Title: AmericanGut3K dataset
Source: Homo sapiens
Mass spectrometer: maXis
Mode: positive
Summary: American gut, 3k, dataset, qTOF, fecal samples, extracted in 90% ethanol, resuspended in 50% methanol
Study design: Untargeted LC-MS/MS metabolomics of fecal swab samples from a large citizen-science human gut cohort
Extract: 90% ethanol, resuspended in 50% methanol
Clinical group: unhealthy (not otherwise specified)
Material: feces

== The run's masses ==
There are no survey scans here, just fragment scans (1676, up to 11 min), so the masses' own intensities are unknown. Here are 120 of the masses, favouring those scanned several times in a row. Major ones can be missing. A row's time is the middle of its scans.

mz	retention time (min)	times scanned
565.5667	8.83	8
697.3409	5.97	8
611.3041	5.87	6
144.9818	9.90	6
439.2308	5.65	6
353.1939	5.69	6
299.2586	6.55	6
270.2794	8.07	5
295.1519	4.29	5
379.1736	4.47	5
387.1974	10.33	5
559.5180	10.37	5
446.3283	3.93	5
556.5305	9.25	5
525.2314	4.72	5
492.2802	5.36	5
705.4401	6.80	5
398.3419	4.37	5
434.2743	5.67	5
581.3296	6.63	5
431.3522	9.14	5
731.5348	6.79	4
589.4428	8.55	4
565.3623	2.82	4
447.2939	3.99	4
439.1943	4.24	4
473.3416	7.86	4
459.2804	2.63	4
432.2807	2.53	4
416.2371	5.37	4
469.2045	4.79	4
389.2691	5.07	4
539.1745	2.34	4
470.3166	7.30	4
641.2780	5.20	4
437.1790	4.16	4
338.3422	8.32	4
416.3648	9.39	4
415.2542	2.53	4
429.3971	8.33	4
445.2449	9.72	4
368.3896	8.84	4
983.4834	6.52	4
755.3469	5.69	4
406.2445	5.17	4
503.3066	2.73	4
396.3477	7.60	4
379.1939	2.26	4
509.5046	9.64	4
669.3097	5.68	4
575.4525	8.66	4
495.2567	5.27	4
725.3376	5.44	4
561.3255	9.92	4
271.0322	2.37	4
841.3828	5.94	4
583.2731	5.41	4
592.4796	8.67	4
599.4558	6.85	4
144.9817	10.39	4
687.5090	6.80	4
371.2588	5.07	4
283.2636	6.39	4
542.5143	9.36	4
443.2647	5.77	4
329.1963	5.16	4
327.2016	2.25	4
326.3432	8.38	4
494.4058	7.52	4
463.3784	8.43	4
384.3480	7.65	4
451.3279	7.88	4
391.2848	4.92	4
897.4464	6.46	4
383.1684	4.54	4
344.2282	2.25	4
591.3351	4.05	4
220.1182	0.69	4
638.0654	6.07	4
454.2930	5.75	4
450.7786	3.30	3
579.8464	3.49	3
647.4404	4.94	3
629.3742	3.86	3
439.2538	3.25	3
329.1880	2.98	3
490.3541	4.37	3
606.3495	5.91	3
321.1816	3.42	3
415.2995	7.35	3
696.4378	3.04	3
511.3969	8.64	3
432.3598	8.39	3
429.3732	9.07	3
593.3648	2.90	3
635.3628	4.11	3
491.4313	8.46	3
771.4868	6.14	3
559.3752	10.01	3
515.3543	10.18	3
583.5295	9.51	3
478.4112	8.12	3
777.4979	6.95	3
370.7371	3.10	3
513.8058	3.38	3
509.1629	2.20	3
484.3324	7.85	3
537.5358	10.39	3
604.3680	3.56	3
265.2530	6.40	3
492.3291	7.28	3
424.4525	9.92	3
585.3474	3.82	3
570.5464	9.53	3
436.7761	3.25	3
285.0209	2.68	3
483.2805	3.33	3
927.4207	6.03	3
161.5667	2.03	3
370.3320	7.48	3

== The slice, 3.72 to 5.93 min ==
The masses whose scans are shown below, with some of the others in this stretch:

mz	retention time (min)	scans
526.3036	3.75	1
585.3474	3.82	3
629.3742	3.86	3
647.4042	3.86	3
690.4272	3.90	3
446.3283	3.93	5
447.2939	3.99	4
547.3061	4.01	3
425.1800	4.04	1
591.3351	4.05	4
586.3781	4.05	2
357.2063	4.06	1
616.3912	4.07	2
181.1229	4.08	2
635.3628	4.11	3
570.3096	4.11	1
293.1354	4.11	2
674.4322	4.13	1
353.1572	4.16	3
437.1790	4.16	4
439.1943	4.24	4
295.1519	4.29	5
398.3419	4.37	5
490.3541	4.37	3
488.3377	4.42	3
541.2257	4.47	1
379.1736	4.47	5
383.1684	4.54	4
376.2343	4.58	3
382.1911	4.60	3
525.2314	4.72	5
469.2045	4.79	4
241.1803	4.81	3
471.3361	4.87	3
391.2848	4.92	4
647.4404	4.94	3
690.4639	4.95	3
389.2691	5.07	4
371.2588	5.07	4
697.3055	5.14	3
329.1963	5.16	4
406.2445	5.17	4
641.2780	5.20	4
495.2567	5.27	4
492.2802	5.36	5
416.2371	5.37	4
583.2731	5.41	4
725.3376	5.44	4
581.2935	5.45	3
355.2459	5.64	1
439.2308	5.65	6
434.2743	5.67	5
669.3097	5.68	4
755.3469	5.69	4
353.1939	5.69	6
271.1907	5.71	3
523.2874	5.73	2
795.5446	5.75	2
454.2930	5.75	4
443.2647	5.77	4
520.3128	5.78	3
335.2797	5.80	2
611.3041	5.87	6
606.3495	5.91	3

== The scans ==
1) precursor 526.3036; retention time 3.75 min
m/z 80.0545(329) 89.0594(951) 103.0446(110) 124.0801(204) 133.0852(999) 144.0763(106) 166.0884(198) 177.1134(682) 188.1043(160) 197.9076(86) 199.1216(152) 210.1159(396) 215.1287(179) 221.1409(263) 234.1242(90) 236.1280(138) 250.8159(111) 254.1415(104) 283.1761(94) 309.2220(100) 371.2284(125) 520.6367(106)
By mass alone: 144.0763 C5H10N3O2+, 89.0594 C4H9O2+. Often a marker: 89.0594 (polyethylene glycol unit); isomers are possible.

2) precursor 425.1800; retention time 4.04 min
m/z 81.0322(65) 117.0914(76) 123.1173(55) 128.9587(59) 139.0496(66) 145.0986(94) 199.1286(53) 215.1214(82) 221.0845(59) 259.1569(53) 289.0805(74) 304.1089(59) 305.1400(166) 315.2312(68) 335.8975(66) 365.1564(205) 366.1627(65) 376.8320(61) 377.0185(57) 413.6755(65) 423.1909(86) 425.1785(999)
By mass alone: 139.0496 C6H7N2O2+, 123.1173 C9H15+, 117.0914 C6H13O2+.

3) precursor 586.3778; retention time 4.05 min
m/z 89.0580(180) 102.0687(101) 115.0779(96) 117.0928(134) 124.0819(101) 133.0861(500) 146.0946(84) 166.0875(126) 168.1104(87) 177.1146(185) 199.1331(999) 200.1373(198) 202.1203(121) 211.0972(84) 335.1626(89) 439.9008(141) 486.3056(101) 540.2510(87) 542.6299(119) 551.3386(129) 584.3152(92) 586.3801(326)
Best ion formula, uncertain: C27H56NO12+. A better scan would help confirm this.
Peak assignments: 177.1146 C11H15NO+•; 199.1331 C11H19O3+; 211.0972 C11H15O4+; 486.3056 C25H44NO8+; 586.3801 C27H56NO12+ precursor

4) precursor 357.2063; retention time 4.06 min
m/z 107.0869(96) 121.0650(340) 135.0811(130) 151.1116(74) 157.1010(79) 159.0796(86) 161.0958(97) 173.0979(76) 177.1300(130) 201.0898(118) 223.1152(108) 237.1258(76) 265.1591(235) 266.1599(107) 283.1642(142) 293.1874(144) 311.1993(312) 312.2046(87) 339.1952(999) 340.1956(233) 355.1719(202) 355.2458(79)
C22H29O4+; most likely C22H28O4 as [M+H]+. No structure assigned.
Peak assignments: 121.0650 C8H9O+; 135.0811 C9H11O+; 151.1116 C10H15O+; 157.1010 C12H13+; 159.0796 C11H11O+; 161.0958 C11H13O+; 265.1591 C19H21O+ (C3H8O3 lost); 339.1952 C22H27O3+ (H2O lost)
Structure candidates for C22H28O4 [M+H]+, most likely first: CC1CC2C3CCC4=CC(=O)C=CC4(C)C34OC4CC2(C)C1C(=O)CO, p=38%; CC1CC2C3CCC4=CC(=O)C=CC4(C)C34OC4CC2(C)C1=C(O)CO, p=5%; CC1CC(C(=O)CO)C2(C)CC(=O)C3C(CCC4=CC(=O)C=CC43C)C12, p=3%; not listed, p=54%

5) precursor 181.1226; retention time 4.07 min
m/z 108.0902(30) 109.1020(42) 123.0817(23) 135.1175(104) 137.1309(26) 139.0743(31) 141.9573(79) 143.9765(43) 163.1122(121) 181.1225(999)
[M+H]+ of C11H16O2; best candidate, uncertain: Dihydroactinidiolide, CC1(C)CCCC2(C)OC(=O)C=C12.
Peak assignments: 109.1020 C8H13+ (C3H4O2 lost); 135.1175 C10H15+ (CH2O2 lost); 163.1122 C11H15O+ (H2O lost); 181.1225 C11H17O2+ precursor
Structure candidates for C11H16O2 [M+H]+, most likely first: Dihydroactinidiolide, CC1(C)CCCC2(C)OC(=O)C=C12, p=53%; 3,3,7-trimethyl-2-oxaspiro[3.5]non-6-en-1-one, CC1=CCC2(CC1)C(=O)OC2(C)C, p=6%; 4,7,7-trimethyl-3-oxobicyclo[2.2.1]heptane-1-carbaldehyde, CC12CCC(C=O)(CC1=O)C2(C)C, p=4%; not listed, p=37%

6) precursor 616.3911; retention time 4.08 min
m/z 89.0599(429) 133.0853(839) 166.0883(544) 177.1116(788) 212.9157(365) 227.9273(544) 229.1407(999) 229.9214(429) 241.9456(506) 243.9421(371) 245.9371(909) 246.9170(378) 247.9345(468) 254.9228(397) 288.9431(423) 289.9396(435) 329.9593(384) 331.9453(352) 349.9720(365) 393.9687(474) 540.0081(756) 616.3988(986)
By mass alone: 89.0599 C4H9O2+. Often a marker: 89.0599 (polyethylene glycol unit); isomers are possible.

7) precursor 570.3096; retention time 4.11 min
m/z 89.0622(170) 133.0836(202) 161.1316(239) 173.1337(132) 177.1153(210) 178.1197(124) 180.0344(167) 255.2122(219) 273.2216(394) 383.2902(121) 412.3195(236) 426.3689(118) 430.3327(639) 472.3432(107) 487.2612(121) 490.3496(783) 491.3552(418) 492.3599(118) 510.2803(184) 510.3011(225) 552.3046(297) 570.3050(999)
Unknown.

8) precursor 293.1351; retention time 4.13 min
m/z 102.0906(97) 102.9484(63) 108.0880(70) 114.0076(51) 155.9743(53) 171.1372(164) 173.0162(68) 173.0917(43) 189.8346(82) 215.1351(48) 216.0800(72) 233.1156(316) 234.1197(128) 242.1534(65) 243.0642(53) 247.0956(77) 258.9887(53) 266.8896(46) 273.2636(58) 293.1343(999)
Best ion formula, uncertain: C14H22NaO5+. A better scan would help confirm this.

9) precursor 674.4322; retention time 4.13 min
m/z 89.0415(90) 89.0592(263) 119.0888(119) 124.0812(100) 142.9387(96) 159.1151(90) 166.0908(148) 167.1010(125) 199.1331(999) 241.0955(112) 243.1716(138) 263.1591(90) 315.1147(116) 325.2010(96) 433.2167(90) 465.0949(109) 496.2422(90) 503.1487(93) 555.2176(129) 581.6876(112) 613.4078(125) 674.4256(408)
C31H64NO14+; most likely C31H60O14 as [M+NH4]+. No structure assigned. A better scan would help confirm this.
Peak assignments: 89.0592 C4H9O2+; 199.1331 C11H19O3+; 241.0955 C11H15NO5+•; 325.2010 C18H29O5+; 674.4256 C31H64NO14+ precursor

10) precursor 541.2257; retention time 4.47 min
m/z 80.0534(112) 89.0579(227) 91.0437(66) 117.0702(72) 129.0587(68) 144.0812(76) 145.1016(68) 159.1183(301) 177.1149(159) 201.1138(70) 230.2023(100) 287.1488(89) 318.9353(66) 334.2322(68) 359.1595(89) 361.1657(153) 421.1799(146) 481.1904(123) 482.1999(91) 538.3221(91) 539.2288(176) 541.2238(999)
By mass alone: 145.1016 C11H13+, 144.0812 C10H10N+, 117.0702 C9H9+.

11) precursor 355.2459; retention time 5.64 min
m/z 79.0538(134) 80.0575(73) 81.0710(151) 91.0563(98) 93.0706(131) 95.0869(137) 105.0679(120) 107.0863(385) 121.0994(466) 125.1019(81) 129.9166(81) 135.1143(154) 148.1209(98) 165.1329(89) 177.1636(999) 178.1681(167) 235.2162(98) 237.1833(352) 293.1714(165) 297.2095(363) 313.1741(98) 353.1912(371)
By mass alone: 79.0538 C6H7+.

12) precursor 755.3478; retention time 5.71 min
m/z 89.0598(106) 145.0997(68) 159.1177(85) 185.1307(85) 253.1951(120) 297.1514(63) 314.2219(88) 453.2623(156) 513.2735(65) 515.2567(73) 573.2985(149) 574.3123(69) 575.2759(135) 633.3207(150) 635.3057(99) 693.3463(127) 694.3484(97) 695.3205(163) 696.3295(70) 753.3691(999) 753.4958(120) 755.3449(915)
Best ion formula, uncertain: C35H56NaO16+. This ion alone may not settle the call.

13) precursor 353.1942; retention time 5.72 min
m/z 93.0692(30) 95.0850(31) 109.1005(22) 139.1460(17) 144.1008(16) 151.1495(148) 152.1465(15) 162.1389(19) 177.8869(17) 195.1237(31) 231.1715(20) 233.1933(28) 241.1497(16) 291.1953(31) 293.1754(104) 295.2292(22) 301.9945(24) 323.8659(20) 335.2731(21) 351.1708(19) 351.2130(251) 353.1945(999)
Composition C17H30NaO6+; not identified further. A better scan would help confirm this.

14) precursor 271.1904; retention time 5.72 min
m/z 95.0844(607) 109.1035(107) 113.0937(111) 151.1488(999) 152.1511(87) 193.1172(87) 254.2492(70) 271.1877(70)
Composition C15H27O4+; not identified further. A better scan would help confirm this.
Peak assignments: 151.1488 C11H19+; 271.1877 C15H27O4+ precursor
Structure candidates for C15H26O4 [M+H]+, most likely first: methyl 2-acetyloxy-1-hexylcyclopentane-1-carboxylate, CCCCCCC1(C(=O)OC)CCCC1OC(C)=O, p=10%; CC(=O)OCCC1C(C)(C)CCCC1(C)OC(C)=O, p=6%; COC(=O)CCC1(C)C(C(=O)OC)CCC(C)C1C, p=4%; not listed, p=80%

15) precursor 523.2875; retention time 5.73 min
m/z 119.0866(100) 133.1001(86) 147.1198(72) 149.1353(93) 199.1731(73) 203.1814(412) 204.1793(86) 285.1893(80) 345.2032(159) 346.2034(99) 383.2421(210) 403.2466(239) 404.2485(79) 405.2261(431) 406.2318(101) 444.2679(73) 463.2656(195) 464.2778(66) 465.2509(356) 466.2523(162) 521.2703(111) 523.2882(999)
Best ion formula, uncertain: C26H44NaO9+. A better scan would help confirm this.

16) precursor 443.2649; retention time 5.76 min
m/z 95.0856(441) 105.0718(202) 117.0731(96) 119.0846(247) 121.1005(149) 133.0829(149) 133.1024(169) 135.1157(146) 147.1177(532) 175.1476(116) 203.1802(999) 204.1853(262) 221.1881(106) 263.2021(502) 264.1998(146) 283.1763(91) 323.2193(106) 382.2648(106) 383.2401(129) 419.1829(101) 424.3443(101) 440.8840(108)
Composition C23H39O8+; not identified further. A better scan would help confirm this.
Peak assignments: 95.0856 C7H11+; 119.0846 C9H11+; 121.1005 C9H13+; 147.1177 C11H15+; 175.1476 C13H19+; 203.1802 C15H23+; 283.1763 C12H27O7+
Structure candidates for C23H38O8 [M+H]+, most likely first: Cochliobolin E, CC(=O)OCC1C2C(COC3OC(CO)C(O)C(O)C3O)=C(C)C1(C)CCC2C(C)C, p=15%; not listed, p=85%

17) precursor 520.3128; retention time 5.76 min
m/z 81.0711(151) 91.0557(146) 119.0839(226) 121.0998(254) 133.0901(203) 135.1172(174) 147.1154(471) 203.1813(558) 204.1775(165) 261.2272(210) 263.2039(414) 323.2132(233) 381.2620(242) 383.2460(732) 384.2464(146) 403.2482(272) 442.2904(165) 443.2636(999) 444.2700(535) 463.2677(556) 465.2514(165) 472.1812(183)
Composition C25H46NO10+; not identified further. A better scan would help confirm this.

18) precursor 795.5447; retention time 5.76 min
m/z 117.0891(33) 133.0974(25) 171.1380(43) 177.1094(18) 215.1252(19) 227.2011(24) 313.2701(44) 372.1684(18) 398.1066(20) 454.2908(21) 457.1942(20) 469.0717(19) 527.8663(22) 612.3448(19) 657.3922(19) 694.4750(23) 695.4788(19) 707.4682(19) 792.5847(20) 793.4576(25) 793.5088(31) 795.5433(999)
Best ion formula, uncertain: C39H80NaO14+. This ion alone may not settle the call.

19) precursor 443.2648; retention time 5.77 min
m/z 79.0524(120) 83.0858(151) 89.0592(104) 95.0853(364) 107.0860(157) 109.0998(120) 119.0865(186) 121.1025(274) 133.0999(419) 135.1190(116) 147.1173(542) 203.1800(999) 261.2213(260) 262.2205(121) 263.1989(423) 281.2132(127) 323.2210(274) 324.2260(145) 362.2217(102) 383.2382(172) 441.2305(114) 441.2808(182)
Composition C23H39O8+; not identified further. A better scan would help confirm this.
Peak assignments: 83.0858 C6H11+; 89.0592 C4H9O2+; 95.0853 C7H11+; 107.0860 C8H11+; 119.0865 C9H11+; 147.1173 C11H15+; 203.1800 C15H23+; 261.2213 C18H29O+; 323.2210 C19H31O4+
Structure candidates for C23H38O8 [M+H]+, most likely first: Cochliobolin E, CC(=O)OCC1C2C(COC3OC(CO)C(O)C(O)C3O)=C(C)C1(C)CCC2C(C)C, p=15%; not listed, p=85%

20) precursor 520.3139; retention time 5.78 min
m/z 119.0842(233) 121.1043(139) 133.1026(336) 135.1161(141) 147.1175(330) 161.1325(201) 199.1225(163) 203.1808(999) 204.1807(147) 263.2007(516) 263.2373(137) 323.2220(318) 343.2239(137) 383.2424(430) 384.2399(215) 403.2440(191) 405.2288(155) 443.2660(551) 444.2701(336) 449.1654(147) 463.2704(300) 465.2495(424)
By mass alone: 161.1325 C12H17+, 147.1175 C11H15+.

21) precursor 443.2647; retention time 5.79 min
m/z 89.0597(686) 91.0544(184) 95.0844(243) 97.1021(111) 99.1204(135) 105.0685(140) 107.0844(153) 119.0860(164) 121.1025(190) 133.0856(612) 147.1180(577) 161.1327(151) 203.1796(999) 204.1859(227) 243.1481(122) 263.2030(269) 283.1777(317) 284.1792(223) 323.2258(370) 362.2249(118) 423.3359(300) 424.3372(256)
Best ion formula, uncertain: C23H39O8+. A better scan would help confirm this.

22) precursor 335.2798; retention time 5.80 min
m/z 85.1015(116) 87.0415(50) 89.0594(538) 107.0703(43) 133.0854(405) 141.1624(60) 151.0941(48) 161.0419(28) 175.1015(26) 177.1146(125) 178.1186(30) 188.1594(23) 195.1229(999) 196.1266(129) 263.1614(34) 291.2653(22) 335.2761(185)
Tentatively 2-[2-[2-(2-decoxyethoxy)ethoxy]ethoxy]ethanol, CCCCCCCCCCOCCOCCOCCOCCO or a related isomer (C18H38O5, [M+H]+).
Peak assignments: 85.1015 C6H13+; 107.0703 C4H11O3+; 195.1229 C8H19O5+; 335.2761 C18H39O5+ precursor

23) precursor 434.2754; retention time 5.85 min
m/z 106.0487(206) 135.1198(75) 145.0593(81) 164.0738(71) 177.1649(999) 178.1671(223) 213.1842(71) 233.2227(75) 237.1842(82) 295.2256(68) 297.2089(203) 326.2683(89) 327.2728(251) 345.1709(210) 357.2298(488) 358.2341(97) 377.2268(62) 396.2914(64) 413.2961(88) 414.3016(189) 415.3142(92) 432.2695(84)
Best ion formula, uncertain: C21H40NO8+.

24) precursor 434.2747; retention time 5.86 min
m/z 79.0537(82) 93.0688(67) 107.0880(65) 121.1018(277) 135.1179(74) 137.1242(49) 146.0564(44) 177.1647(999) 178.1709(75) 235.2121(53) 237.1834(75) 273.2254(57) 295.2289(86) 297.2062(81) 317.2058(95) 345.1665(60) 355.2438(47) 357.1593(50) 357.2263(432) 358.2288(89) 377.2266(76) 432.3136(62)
Composition C21H40NO8+; not identified further. A better scan would help confirm this.
Peak assignments: 79.0537 C6H7+; 121.1018 C9H13+; 177.1647 C13H21+; 297.2062 C17H29O4+; 357.2263 C19H33O6+ (C2H7NO2 lost)

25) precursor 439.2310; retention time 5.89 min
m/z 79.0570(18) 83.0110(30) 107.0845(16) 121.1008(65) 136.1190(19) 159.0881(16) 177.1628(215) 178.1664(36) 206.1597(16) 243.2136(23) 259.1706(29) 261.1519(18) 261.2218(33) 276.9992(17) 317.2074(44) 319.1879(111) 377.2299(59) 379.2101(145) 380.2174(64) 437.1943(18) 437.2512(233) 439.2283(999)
Best ion formula, uncertain: C21H36NaO8+. A better scan would help confirm this.

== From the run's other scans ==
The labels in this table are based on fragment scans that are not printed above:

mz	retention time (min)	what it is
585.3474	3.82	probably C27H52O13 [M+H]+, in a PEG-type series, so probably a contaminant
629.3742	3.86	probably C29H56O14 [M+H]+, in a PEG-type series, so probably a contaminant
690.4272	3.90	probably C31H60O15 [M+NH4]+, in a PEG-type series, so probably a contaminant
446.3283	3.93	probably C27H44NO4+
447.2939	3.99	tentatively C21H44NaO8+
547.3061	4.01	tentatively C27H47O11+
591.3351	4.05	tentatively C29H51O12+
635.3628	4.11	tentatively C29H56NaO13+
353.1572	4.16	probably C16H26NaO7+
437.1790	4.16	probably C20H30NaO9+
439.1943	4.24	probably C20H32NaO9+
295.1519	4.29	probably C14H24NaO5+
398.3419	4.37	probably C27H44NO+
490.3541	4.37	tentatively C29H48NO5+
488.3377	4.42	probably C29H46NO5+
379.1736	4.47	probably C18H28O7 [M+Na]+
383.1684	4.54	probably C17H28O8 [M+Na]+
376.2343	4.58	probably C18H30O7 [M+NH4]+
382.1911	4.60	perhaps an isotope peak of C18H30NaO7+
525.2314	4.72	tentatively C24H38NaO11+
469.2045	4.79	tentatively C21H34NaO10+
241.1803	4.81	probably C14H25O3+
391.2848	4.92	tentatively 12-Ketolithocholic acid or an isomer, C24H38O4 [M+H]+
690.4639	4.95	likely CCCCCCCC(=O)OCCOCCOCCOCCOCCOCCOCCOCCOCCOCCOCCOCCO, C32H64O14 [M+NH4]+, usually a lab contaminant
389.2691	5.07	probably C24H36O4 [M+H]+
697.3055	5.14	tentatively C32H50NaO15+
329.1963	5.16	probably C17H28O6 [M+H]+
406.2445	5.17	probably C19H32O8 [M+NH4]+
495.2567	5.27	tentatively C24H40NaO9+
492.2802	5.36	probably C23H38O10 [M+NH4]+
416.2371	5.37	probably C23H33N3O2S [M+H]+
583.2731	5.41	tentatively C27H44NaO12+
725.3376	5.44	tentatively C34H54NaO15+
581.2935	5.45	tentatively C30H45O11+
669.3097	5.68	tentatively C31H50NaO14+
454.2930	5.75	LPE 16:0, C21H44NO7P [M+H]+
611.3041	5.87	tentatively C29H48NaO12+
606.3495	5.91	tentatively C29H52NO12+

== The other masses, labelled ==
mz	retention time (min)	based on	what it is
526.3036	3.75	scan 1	unassigned
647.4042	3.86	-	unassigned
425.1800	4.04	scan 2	unassigned
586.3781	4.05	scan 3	tentatively C27H56NO12+
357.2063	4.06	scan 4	probably C22H28O4 [M+H]+
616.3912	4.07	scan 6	unassigned
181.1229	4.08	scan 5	tentatively Dihydroactinidiolide, C11H16O2 [M+H]+
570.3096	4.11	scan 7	unassigned
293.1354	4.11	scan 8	tentatively C14H22NaO5+
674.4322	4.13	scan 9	probably C31H60O14 [M+NH4]+
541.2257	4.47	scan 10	unassigned
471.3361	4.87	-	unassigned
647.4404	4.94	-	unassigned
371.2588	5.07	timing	probably [M+H-H2O]+ of the molecule that gives 389.2691 (C24H36O4)
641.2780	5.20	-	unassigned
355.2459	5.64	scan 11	unassigned
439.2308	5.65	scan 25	tentatively C21H36NaO8+
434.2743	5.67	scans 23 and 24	tentatively C21H40NO8+
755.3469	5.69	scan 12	tentatively C35H56NaO16+
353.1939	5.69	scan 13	probably C17H30NaO6+
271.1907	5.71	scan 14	probably C15H27O4+
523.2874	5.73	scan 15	tentatively C26H44NaO9+
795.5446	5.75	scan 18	tentatively C39H80NaO14+
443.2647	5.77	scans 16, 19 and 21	probably C23H39O8+
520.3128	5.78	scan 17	probably C25H46NO10+
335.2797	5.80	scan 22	tentatively 2-[2-[2-(2-decoxyethoxy)ethoxy]ethoxy]ethanol or an isomer, C18H38O5 [M+H]+, usually a lab contaminant

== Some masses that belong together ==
- At 5.07 min, 2 masses probably come from one molecule, C24H36O4: 389.2691 [M+H]+ and 371.2588 [M+H-H2O]+.